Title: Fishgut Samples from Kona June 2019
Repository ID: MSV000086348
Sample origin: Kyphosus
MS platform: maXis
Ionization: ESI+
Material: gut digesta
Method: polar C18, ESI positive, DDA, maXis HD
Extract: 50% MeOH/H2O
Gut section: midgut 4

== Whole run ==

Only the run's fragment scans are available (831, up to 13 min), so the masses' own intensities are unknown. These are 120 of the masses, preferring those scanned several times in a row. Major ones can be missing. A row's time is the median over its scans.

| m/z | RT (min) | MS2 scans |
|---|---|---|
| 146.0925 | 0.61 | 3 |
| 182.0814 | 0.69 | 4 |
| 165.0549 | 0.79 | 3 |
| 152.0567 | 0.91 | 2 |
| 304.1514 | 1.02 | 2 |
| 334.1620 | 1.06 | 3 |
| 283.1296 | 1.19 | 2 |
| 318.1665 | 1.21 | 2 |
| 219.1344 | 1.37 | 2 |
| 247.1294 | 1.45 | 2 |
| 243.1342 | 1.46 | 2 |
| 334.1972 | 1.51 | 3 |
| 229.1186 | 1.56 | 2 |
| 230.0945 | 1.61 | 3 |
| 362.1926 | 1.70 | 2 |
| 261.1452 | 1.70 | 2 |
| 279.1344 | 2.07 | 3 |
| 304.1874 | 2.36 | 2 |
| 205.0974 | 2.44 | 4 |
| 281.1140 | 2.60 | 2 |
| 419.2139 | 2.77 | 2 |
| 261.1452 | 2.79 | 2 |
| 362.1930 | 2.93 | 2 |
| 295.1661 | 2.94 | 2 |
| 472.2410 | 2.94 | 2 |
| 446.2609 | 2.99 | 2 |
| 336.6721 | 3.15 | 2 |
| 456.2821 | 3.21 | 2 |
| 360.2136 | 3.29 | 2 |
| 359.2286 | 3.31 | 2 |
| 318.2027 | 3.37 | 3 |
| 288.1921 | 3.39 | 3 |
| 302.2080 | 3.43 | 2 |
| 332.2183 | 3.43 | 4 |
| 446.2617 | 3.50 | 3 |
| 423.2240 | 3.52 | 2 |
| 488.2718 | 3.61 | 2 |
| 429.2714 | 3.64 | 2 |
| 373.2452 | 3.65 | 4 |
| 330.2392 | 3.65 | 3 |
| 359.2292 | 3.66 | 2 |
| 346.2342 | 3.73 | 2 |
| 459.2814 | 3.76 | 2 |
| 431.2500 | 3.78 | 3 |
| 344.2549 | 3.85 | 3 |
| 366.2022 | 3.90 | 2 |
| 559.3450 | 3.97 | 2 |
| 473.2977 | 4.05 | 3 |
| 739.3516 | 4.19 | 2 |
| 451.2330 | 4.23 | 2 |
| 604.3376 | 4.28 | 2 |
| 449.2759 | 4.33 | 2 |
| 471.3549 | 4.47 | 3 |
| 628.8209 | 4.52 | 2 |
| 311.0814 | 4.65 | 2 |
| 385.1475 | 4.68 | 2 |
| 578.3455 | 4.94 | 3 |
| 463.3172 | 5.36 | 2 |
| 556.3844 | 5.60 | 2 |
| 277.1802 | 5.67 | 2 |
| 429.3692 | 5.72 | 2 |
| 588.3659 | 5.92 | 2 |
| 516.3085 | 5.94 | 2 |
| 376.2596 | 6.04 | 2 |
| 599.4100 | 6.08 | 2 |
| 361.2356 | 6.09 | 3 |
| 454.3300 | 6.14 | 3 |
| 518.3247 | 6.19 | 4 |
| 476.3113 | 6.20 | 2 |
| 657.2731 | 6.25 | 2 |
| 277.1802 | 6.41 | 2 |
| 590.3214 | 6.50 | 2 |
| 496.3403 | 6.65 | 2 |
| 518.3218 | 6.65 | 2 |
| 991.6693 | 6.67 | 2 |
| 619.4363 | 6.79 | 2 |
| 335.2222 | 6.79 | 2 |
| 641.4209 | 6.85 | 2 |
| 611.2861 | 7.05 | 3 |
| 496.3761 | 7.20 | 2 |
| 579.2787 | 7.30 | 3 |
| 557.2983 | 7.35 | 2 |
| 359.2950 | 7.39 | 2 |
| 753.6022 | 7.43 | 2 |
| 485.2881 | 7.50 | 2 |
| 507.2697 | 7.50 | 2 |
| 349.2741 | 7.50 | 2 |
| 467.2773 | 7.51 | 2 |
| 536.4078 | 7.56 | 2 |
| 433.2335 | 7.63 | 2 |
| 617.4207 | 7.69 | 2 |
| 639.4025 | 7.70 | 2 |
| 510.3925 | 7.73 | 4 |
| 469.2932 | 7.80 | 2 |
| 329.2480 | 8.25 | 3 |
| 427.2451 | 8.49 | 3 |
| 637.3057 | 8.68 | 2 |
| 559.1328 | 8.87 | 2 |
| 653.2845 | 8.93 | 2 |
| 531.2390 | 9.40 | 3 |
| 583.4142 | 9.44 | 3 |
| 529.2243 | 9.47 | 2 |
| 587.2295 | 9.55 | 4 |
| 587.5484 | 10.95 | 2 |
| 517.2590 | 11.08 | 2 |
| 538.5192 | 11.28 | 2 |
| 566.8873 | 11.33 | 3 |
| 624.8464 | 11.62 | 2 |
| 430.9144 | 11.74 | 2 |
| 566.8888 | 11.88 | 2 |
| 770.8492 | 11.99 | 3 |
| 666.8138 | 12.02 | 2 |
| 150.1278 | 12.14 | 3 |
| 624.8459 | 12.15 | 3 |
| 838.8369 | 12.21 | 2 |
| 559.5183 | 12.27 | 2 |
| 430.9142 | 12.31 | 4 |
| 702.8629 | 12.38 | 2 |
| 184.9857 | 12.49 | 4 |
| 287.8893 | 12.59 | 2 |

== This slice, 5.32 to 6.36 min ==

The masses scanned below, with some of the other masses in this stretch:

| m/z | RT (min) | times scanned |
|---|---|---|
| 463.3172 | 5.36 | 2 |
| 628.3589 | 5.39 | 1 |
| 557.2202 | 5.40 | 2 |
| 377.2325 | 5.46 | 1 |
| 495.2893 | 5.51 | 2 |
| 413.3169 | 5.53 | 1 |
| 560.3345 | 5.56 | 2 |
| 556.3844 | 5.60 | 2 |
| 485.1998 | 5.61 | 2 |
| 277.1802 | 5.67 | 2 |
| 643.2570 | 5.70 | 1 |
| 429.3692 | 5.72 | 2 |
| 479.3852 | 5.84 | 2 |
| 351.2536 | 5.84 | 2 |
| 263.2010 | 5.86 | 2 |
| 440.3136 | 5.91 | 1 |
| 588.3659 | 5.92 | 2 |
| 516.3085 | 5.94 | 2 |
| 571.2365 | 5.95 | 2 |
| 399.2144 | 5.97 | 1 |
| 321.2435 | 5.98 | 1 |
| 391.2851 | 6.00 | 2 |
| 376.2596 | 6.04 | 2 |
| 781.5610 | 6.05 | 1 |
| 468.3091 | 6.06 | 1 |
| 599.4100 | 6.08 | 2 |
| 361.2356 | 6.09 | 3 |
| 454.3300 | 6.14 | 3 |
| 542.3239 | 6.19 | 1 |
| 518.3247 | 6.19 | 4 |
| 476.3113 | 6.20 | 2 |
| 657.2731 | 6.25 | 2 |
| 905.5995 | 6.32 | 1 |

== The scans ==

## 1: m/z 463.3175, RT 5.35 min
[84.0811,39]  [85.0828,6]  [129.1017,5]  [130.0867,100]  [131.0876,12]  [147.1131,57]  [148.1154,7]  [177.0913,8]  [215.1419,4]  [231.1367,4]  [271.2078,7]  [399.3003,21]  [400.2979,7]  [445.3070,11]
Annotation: The ion is C26H43N2O5+.
Annotated peaks:
- 445.3070 = C26H41N2O4+ loss of H2O
- 399.3003 = C25H39N2O2+ loss of CH2O2 + H2O
- 177.0913 = C11H13O2+
- 147.1131 = C6H15N2O2+
- 130.0867 = C6H12NO2+
- 129.1017 = C6H13N2O+
- 84.0811 = C5H10N+

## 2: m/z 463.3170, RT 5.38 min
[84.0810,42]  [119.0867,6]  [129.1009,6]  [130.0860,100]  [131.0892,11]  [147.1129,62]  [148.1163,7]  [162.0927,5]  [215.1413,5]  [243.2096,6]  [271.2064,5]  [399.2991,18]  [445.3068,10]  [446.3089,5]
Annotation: The ion is C26H43N2O5+.
Annotated peaks:
- 445.3068 = C26H41N2O4+ loss of H2O
- 271.2064 = C19H27O+
- 147.1129 = C6H15N2O2+
- 130.0860 = C6H12NO2+
- 84.0810 = C5H10N+

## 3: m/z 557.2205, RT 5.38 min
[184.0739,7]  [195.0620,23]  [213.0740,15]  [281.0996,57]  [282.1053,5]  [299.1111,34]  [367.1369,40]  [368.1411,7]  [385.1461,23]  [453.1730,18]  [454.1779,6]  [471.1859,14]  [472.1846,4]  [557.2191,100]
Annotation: Likely CC(O)CC(=O)OC(C)CC(=O)OC(C)CC(=O)OC(C)CC(=O)OC(C)CC(=O)OC(C)CC(=O)O (C24H38O13, [M+Na]+). Likely class: Carboxylic acids and derivatives.
Ranked candidates for C24H38O13 [M+Na]+:
- CC(O)CC(=O)OC(C)CC(=O)OC(C)CC(=O)OC(C)CC(=O)OC(C)CC(=O)OC(C)CC(=O)O 0.78
- other 0.22
Annotated peaks:
- 557.2191 = C24H38NaO13+ (precursor)
- 471.1859 = C22H31O11+
- 453.1730 = C20H30NaO10+
- 385.1461 = C16H26NaO9+
- 367.1369 = C16H24NaO8+
- 299.1111 = C12H20NaO7+
- 281.0996 = C12H18NaO6+
- 213.0740 = C8H14NaO5+
- 195.0620 = C8H12NaO4+

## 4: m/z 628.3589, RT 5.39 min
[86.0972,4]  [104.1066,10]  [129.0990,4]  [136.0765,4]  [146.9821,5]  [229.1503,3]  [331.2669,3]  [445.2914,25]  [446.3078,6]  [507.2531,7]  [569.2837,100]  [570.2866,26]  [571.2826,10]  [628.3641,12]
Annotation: Mass differences fit C3H9N to 569.2837. Fragments with one fitting formula: 104.1066 C5H14NO+.

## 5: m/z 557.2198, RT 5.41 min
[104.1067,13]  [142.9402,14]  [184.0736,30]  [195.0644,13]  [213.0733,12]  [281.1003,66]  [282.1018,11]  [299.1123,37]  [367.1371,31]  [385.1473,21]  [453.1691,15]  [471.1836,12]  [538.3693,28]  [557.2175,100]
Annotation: Fragments with one fitting formula: 104.1067 C5H14NO+.

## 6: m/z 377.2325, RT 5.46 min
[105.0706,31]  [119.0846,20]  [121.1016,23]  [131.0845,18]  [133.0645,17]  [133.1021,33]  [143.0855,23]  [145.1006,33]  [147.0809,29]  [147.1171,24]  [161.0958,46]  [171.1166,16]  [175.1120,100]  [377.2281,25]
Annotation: Likely formula C22H32O5 ([M+H]+, ion C22H33O5+).
Annotated peaks:
- 377.2281 = C22H33O5+ (precursor)
- 175.1120 = C12H15O+
- 171.1166 = C13H15+
- 161.0958 = C11H13O+
- 147.1171 = C11H15+
- 147.0809 = C10H11O+
- 145.1006 = C11H13+
- 143.0855 = C11H11+
- 133.1021 = C10H13+
- 133.0645 = C9H9O+
- 121.1016 = C9H13+
- 119.0846 = C9H11+
- 105.0706 = C8H9+

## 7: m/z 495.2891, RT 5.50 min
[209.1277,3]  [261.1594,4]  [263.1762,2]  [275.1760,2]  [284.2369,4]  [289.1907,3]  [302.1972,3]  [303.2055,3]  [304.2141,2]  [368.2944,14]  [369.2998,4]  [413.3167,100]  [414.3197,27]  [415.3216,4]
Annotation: Tentative formulas, best first: C26H43N2O5S+, score 0.44.

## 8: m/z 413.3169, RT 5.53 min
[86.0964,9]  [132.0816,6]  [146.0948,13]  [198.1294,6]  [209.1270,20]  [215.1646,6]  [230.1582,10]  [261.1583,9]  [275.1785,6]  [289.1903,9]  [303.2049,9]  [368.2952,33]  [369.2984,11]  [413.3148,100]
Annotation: Tentative composition C26H41N2O2+. Another ion of the same compound would help confirm this.

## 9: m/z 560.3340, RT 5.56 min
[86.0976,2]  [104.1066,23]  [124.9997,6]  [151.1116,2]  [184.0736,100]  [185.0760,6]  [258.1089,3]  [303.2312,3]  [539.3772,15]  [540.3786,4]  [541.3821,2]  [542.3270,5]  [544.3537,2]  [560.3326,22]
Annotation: Likely formula C28H50NO8P ([M+H]+, ion C28H51NO8P+). Likely class: Glycerophospholipids.
Annotated peaks:
- 560.3326 = C28H51NO8P+ (precursor)
- 184.0736 = C5H15NO4P+
- 124.9997 = C2H6O4P+
- 104.1066 = C5H14NO+

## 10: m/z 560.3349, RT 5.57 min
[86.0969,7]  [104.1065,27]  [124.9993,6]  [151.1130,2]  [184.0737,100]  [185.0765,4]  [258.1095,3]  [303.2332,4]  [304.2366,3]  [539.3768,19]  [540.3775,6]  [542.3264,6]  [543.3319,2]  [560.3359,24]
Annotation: Likely formula C28H50NO8P ([M+H]+, ion C28H51NO8P+). Likely class: Glycerophospholipids.
Annotated peaks:
- 560.3359 = C28H51NO8P+ (precursor)
- 542.3264 = C28H49NO7P+ loss of H2O
- 184.0737 = C5H15NO4P+
- 124.9993 = C2H6O4P+
- 104.1065 = C5H14NO+
- 86.0969 = C5H12N+

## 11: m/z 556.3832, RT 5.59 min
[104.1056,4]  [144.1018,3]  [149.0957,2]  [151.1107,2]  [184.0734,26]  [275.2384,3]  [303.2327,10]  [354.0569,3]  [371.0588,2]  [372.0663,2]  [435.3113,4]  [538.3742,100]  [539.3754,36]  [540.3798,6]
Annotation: Tentative composition C30H54NO8+.
Annotated peaks:
- 538.3742 = C30H52NO7+ loss of H2O
- 303.2327 = C20H31O2+

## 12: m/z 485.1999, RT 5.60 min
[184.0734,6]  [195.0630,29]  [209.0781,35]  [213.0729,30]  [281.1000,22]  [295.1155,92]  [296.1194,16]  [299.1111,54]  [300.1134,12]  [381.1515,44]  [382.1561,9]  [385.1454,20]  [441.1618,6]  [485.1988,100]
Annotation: Likely formula C21H34O11 ([M+Na]+, ion C21H34NaO11+). Likely class: Carboxylic acids and derivatives.
Ranked candidates for C21H34O11 [M+Na]+:
- COC(=O)CC(C)OC(=O)CC(C)OC(=O)CC(C)OC(=O)CC(C)OC(=O)CC(C)O (in silico) 0.23
- other 0.77
Annotated peaks:
- 485.1988 = C21H34NaO11+ (precursor)
- 381.1515 = C17H26NaO8+
- 299.1111 = C12H20NaO7+
- 295.1155 = C13H20NaO6+
- 281.1000 = C12H18NaO6+
- 213.0729 = C8H14NaO5+
- 209.0781 = C9H14NaO4+
- 195.0630 = C8H12NaO4+

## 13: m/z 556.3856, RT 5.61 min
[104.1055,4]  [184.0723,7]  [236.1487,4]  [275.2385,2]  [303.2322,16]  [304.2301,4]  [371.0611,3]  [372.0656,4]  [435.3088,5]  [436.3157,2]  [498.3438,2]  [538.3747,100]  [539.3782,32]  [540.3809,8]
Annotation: Tentative composition C30H54NO8+.
Annotated peaks:
- 538.3747 = C30H52NO7+ loss of H2O
- 303.2322 = C20H31O2+
- 236.1487 = C10H22NO5+

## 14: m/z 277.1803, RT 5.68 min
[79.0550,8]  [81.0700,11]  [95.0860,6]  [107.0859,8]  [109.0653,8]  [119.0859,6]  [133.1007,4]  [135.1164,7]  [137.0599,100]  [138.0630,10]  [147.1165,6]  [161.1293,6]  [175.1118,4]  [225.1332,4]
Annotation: The ion is C17H25O3+.
Annotated peaks:
- 147.1165 = C11H15+
- 137.0599 = C8H9O2+
- 135.1164 = C10H15+
- 119.0859 = C9H11+
- 109.0653 = C7H9O+
- 107.0859 = C8H11+
- 95.0860 = C7H11+
- 81.0700 = C6H9+
- 79.0550 = C6H7+

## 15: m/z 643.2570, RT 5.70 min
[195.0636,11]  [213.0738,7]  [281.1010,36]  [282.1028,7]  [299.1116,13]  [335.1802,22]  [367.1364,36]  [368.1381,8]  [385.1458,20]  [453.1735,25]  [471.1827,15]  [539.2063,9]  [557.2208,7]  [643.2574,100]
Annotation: The ion is C28H44NaO15+. Likely class: Carboxylic acids and derivatives.
Annotated peaks:
- 643.2574 = C28H44NaO15+ (precursor)
- 557.2208 = C24H38NaO13+ loss of C4H6O2
- 471.1827 = C20H32NaO11+
- 453.1735 = C20H30NaO10+
- 385.1458 = C16H26NaO9+
- 367.1364 = C16H24NaO8+
- 335.1802 = C26H23+
- 299.1116 = C14H19O7+
- 213.0738 = C8H14NaO5+
- 195.0636 = C8H12NaO4+

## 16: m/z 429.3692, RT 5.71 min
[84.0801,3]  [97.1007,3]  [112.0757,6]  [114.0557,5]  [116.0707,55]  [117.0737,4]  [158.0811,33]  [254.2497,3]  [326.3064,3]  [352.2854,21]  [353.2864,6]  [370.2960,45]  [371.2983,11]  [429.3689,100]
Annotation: Tentative composition C24H49N2O4+. Likely class: Carboxylic acids and derivatives.
Annotated peaks:
- 429.3689 = C24H49N2O4+ (precursor)
- 370.2960 = C21H40NO4+ loss of C3H9N
- 352.2854 = C21H38NO3+
- 326.3064 = C20H40NO2+
- 158.0811 = C7H12NO3+
- 116.0707 = C5H10NO2+
- 114.0557 = C5H8NO2+
- 112.0757 = C6H10NO+
- 97.1007 = C7H13+
- 84.0801 = C5H10N+

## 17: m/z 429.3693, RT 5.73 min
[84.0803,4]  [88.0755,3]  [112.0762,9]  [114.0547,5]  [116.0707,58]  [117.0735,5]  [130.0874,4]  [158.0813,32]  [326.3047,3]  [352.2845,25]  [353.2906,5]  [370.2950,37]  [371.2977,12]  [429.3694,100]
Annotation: Tentative composition C24H49N2O4+. Likely class: Carboxylic acids and derivatives.
Annotated peaks:
- 429.3694 = C24H49N2O4+ (precursor)
- 370.2950 = C21H40NO4+ loss of C3H9N
- 352.2845 = C21H38NO3+
- 326.3047 = C20H40NO2+
- 158.0813 = C7H12NO3+
- 116.0707 = C5H10NO2+
- 114.0547 = C5H8NO2+
- 112.0762 = C6H10NO+
- 88.0755 = C4H10NO+
- 84.0803 = C5H10N+

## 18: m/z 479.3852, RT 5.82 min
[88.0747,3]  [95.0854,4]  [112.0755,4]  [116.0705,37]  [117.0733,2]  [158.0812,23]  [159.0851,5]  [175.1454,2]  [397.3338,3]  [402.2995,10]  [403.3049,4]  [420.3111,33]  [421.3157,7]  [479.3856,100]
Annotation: Tentative composition C28H51N2O4+. This scan alone may not settle the call.
Annotated peaks:
- 479.3856 = C28H51N2O4+ (precursor)
- 420.3111 = C25H42NO4+ loss of C3H9N
- 402.2995 = C25H40NO3+
- 158.0812 = C7H12NO3+
- 116.0705 = C5H10NO2+
- 112.0755 = C6H10NO+
- 95.0854 = C7H11+

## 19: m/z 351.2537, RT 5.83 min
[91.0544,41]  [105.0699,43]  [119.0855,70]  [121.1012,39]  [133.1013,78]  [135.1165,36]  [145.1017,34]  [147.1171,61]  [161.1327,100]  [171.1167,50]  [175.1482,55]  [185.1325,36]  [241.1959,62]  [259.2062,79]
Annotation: The ion is C21H35O4+.
Annotated peaks:
- 259.2062 = C18H27O+ loss of C3H8O3
- 241.1959 = C18H25+
- 185.1325 = C14H17+
- 175.1482 = C13H19+
- 171.1167 = C13H15+
- 161.1327 = C12H17+
- 147.1171 = C11H15+
- 145.1017 = C11H13+
- 135.1165 = C10H15+
- 133.1013 = C10H13+
- 121.1012 = C9H13+
- 119.0855 = C9H11+
- 105.0699 = C8H9+
- 91.0544 = C7H7+

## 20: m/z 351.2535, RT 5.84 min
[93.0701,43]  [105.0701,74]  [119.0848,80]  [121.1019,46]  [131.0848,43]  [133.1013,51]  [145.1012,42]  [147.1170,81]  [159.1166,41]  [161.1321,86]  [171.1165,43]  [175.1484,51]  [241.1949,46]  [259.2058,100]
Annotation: Tentatively the lipid MG 18:4 (C21H34O4, [M+H]+).
Annotated peaks:
- 259.2058 = C18H27O+ loss of C3H8O3
- 241.1949 = C18H25+
- 175.1484 = C13H19+
- 171.1165 = C13H15+
- 161.1321 = C12H17+
- 159.1166 = C12H15+
- 147.1170 = C11H15+
- 145.1012 = C11H13+
- 133.1013 = C10H13+
- 131.0848 = C10H11+
- 121.1019 = C9H13+
- 119.0848 = C9H11+
- 105.0701 = C8H9+
- 93.0701 = C7H9+

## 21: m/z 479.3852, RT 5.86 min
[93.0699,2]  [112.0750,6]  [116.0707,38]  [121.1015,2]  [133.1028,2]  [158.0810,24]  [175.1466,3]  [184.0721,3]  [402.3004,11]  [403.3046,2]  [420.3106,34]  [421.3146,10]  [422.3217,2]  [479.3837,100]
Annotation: Tentative composition C28H51N2O4+. This scan alone may not settle the call.
Annotated peaks:
- 479.3837 = C28H51N2O4+ (precursor)
- 420.3106 = C25H42NO4+ loss of C3H9N
- 402.3004 = C25H40NO3+
- 158.0810 = C7H12NO3+
- 121.1015 = C9H13+
- 116.0707 = C5H10NO2+
- 112.0750 = C6H10NO+
- 93.0699 = C7H9+

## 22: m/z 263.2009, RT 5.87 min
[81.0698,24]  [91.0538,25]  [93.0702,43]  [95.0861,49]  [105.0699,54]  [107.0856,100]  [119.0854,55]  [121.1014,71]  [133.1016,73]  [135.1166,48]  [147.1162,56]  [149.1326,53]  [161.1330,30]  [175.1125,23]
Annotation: The ion is C17H27O2+.
Annotated peaks:
- 175.1125 = C12H15O+ loss of C5H12O
- 161.1330 = C12H17+
- 149.1326 = C11H17+
- 147.1162 = C11H15+
- 135.1166 = C10H15+
- 133.1016 = C10H13+
- 121.1014 = C9H13+
- 119.0854 = C9H11+
- 107.0856 = C8H11+
- 105.0699 = C8H9+
- 95.0861 = C7H11+
- 93.0702 = C7H9+
- 91.0538 = C7H7+
- 81.0698 = C6H9+

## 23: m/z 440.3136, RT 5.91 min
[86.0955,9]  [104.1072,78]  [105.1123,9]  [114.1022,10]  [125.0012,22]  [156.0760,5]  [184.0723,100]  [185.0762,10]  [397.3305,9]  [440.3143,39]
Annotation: Fragments with one fitting formula: 114.1022 C5H12N3+, 104.1072 C5H14NO+.

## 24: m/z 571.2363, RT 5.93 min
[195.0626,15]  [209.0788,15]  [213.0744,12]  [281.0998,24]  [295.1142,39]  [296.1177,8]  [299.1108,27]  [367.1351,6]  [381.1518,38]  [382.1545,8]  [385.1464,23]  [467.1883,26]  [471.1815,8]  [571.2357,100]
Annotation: Likely formula C25H40O13 ([M+Na]+, ion C25H40NaO13+). Likely class: Carboxylic acids and derivatives.
Ranked candidates for C25H40O13 [M+Na]+:
- COC(=O)CC(C)OC(=O)CC(C)OC(=O)CC(C)OC(=O)CC(C)OC(=O)CC(C)OC(=O)CC(C)O (in silico) 0.18
- CCC(O)C(=O)OC(CC)C(=O)OC(CC)C(=O)OC(CC)C(=O)OC(CC)C(=O)OC(CC)C(=O)OC 0.04
- other 0.78
Annotated peaks:
- 571.2357 = C25H40NaO13+ (precursor)
- 467.1883 = C21H32NaO10+
- 385.1464 = C16H26NaO9+
- 381.1518 = C17H26NaO8+
- 367.1351 = C16H24NaO8+
- 299.1108 = C12H20NaO7+
- 295.1142 = C13H20NaO6+
- 281.0998 = C12H18NaO6+
- 213.0744 = C8H14NaO5+
- 209.0788 = C9H14NaO4+
- 195.0626 = C8H12NaO4+

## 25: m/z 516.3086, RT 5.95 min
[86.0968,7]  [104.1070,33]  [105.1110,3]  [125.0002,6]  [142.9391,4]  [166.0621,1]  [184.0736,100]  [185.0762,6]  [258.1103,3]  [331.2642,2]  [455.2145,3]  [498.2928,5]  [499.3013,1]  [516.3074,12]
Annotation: [M+H]+ of LPC 18:4, C26H46NO7P (rule-based lipid annotation).
Annotated peaks:
- 516.3074 = C26H47NO7P+ (precursor)
- 184.0736 = C5H15NO4P+
- 125.0002 = C2H6O4P+
- 104.1070 = C5H14NO+
- 86.0968 = C5H12N+

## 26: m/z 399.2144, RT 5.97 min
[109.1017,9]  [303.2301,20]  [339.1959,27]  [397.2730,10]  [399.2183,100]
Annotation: Likely formula C22H32O5 ([M+Na]+, ion C22H32NaO5+).
Annotated peaks:
- 399.2183 = C22H32NaO5+ (precursor)
- 339.1959 = C22H27O3+
- 109.1017 = C8H13+

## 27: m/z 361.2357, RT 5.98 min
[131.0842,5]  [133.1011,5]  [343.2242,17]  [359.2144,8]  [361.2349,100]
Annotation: Likely formula C20H34O4 ([M+Na]+, ion C20H34NaO4+).
Annotated peaks:
- 361.2349 = C20H34NaO4+ (precursor)
- 343.2242 = C20H32NaO3+ loss of H2O
- 133.1011 = C10H13+

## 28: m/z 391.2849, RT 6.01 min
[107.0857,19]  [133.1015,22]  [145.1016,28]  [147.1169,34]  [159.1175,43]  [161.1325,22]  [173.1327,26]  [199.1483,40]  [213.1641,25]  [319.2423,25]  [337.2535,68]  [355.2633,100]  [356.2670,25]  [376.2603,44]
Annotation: The ion is C24H39O4+. Likely class: Steroids and steroid derivatives.
Annotated peaks:
- 376.2603 = C23H36O4+•
- 355.2633 = C24H35O2+ loss of 2 H2O
- 337.2535 = C24H33O+ loss of 3 H2O
- 319.2423 = C24H31+
- 213.1641 = C16H21+
- 199.1483 = C15H19+
- 173.1327 = C13H17+
- 161.1325 = C12H17+
- 159.1175 = C12H15+
- 147.1169 = C11H15+
- 145.1016 = C11H13+
- 133.1015 = C10H13+
- 107.0857 = C8H11+

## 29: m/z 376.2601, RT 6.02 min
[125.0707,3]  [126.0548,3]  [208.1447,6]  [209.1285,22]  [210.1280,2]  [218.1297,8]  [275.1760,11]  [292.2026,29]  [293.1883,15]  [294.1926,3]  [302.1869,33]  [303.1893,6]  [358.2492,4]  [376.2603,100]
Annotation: The ion is C21H34N3O3+. Likely class: Benzene and substituted derivatives.
Annotated peaks:
- 376.2603 = C21H34N3O3+ (precursor)
- 358.2492 = C21H32N3O2+ loss of H2O
- 302.1869 = C17H24N3O2+ loss of C4H10O
- 293.1883 = C19H23N3+•
- 292.2026 = C16H26N3O2+ loss of C5H8O
- 275.1760 = C16H23N2O2+
- 218.1297 = C12H16N3O+
- 209.1285 = C11H17N2O2+
- 208.1447 = C11H18N3O+
- 126.0548 = C6H8NO2+
- 125.0707 = C6H9N2O+

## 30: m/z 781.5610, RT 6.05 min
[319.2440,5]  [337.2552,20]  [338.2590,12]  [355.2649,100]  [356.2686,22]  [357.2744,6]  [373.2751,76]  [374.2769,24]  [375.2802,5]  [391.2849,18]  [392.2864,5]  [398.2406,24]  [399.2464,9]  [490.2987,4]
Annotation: The ion is C48H77O8+. This scan alone may not settle the call.

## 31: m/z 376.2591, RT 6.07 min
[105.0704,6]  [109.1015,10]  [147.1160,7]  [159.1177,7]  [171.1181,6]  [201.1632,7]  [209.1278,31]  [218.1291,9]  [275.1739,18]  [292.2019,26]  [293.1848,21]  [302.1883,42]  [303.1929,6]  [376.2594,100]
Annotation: [M+H]+ of C21H33N3O3; best candidate, uncertain: CC(C)(C)C(=O)Nc1cc(NC(=O)C(C)(C)C)cc(NC(=O)C(C)(C)C)c1.
Ranked candidates for C21H33N3O3 [M+H]+:
- CC(C)(C)C(=O)Nc1cc(NC(=O)C(C)(C)C)cc(NC(=O)C(C)(C)C)c1 0.64
- N-[3,5-bis(2-methylbutanoylamino)phenyl]-2-methylbutanamide, CCC(C)C(=O)Nc1cc(NC(=O)C(C)CC)cc(NC(=O)C(C)CC)c1 0.04
- other 0.32
Annotated peaks:
- 376.2594 = C21H34N3O3+ (precursor)
- 302.1883 = C19H26O3+•
- 292.2019 = C16H26N3O2+ loss of C5H8O
- 218.1291 = C12H16N3O+
- 209.1278 = C11H17N2O2+
- 201.1632 = C15H21+
- 159.1177 = C12H15+
- 147.1160 = C11H15+
- 109.1015 = C8H13+
- 105.0704 = C8H9+

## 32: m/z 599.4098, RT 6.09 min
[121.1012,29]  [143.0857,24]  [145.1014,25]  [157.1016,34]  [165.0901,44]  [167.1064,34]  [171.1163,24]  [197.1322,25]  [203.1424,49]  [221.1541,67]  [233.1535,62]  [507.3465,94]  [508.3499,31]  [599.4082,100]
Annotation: The ion is C40H55O4+. Likely class: Prenol lipids.
Annotated peaks:
- 599.4082 = C40H55O4+ (precursor)
- 507.3465 = C33H47O4+ loss of C7H8
- 233.1535 = C15H21O2+
- 221.1541 = C14H21O2+
- 203.1424 = C14H19O+
- 197.1322 = C15H17+
- 171.1163 = C13H15+
- 167.1064 = C10H15O2+
- 165.0901 = C10H13O2+
- 157.1016 = C12H13+
- 145.1014 = C11H13+
- 143.0857 = C11H11+
- 121.1012 = C9H13+

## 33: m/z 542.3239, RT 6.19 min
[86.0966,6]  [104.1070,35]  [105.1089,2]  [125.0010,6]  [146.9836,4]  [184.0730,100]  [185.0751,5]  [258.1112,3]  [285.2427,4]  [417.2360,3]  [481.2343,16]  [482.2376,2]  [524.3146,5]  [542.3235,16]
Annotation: Likely the lipid LPC 20:5 (C28H48NO7P, [M+H]+).
Annotated peaks:
- 542.3235 = C28H49NO7P+ (precursor)
- 524.3146 = C28H47NO6P+ loss of H2O
- 184.0730 = C5H15NO4P+
- 104.1070 = C5H14NO+
- 86.0966 = C5H12N+

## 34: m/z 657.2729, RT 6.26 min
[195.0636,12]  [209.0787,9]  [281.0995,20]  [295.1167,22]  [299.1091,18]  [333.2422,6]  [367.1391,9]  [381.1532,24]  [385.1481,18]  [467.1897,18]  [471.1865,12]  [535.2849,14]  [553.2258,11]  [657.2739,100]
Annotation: Likely formula C29H46O15 ([M+Na]+, ion C29H46NaO15+). Likely class: Carboxylic acids and derivatives.
Ranked candidates for C29H46O15 [M+Na]+:
- COC(=O)CC(C)OC(=O)CC(C)OC(=O)CC(C)OC(=O)CC(C)OC(=O)CC(C)OC(=O)CC(C)OC(=O)CC(C)O (in silico) 0.18
- other 0.82
Annotated peaks:
- 657.2739 = C29H46NaO15+ (precursor)
- 553.2258 = C25H38NaO12+
- 471.1865 = C22H31O11+
- 367.1391 = C18H23O8+
- 333.2422 = C21H33O3+
- 299.1091 = C12H20NaO7+
- 295.1167 = C15H19O6+
- 281.0995 = C12H18NaO6+
- 209.0787 = C9H14NaO4+
- 195.0636 = C8H12NaO4+

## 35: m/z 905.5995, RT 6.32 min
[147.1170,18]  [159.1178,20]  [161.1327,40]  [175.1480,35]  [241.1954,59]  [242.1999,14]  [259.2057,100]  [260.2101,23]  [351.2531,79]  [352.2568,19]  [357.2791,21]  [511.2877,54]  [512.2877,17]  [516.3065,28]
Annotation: Fragments with one fitting formula: 161.1327 C12H17+, 147.1170 C11H15+.

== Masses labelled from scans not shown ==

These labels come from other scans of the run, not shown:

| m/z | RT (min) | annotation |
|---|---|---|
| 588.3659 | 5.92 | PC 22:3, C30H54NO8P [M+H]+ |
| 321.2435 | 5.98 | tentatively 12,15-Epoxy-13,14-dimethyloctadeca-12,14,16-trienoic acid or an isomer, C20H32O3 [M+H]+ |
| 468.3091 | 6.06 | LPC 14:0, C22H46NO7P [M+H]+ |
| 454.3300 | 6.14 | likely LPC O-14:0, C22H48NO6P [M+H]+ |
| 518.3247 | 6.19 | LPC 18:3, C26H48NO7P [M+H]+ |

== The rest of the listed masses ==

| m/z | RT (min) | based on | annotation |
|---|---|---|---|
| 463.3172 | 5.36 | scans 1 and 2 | C26H43N2O5+ |
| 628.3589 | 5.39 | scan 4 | unknown |
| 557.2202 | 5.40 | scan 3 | likely CC(O)CC(=O)OC(C)CC(=O)OC(C)CC(=O)OC(C)CC(=O)OC(C)CC(=O)OC(C)CC(=O)O, C24H38O13 [M+Na]+, usually a lab contaminant |
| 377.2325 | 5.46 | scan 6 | probably C22H32O5 [M+H]+ |
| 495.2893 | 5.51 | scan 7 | unknown |
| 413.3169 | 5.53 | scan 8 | tentatively C26H41N2O2+ |
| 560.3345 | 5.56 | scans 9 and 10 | probably C28H50NO8P [M+H]+ |
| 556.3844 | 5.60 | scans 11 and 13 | tentatively C30H54NO8+ |
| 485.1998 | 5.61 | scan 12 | probably C21H34O11 [M+Na]+ |
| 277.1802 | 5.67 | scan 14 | C17H25O3+ |
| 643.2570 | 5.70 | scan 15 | C28H44NaO15+ |
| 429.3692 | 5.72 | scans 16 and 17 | tentatively C24H49N2O4+ |
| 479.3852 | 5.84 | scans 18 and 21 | tentatively C28H51N2O4+ |
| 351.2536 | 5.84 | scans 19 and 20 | tentatively MG 18:4, C21H34O4 [M+H]+ |
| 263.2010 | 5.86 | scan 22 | C17H27O2+ |
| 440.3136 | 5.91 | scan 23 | unknown |
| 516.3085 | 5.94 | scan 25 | LPC 18:4, C26H46NO7P [M+H]+ |
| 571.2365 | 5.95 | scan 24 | probably C25H40O13 [M+Na]+ |
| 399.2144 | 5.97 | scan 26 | probably C22H32O5 [M+Na]+ |
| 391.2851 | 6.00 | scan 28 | C24H39O4+ |
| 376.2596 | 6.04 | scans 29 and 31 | tentatively CC(C)(C)C(=O)Nc1cc(NC(=O)C(C)(C)C)cc(NC(=O)C(C)(C)C)c1, C21H33N3O3 [M+H]+, usually a lab contaminant |
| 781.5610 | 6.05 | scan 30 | probably C48H77O8+ |
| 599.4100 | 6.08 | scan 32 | C40H55O4+ |
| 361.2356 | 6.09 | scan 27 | probably C20H34O4 [M+Na]+ |
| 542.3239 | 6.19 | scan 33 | likely LPC 20:5, C28H48NO7P [M+H]+ |
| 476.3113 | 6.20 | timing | probably [M+Na]+ of the molecule that gives 454.3300 (likely LPC O-14:0) |
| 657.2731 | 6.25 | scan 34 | probably C29H46O15 [M+Na]+ |
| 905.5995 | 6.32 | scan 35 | unknown |

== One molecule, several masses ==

- At 6.14 min, 2 masses probably come from one molecule, likely LPC O-14:0 (C22H48NO6P): 454.3300 [M+H]+ and 476.3113 [M+Na]+.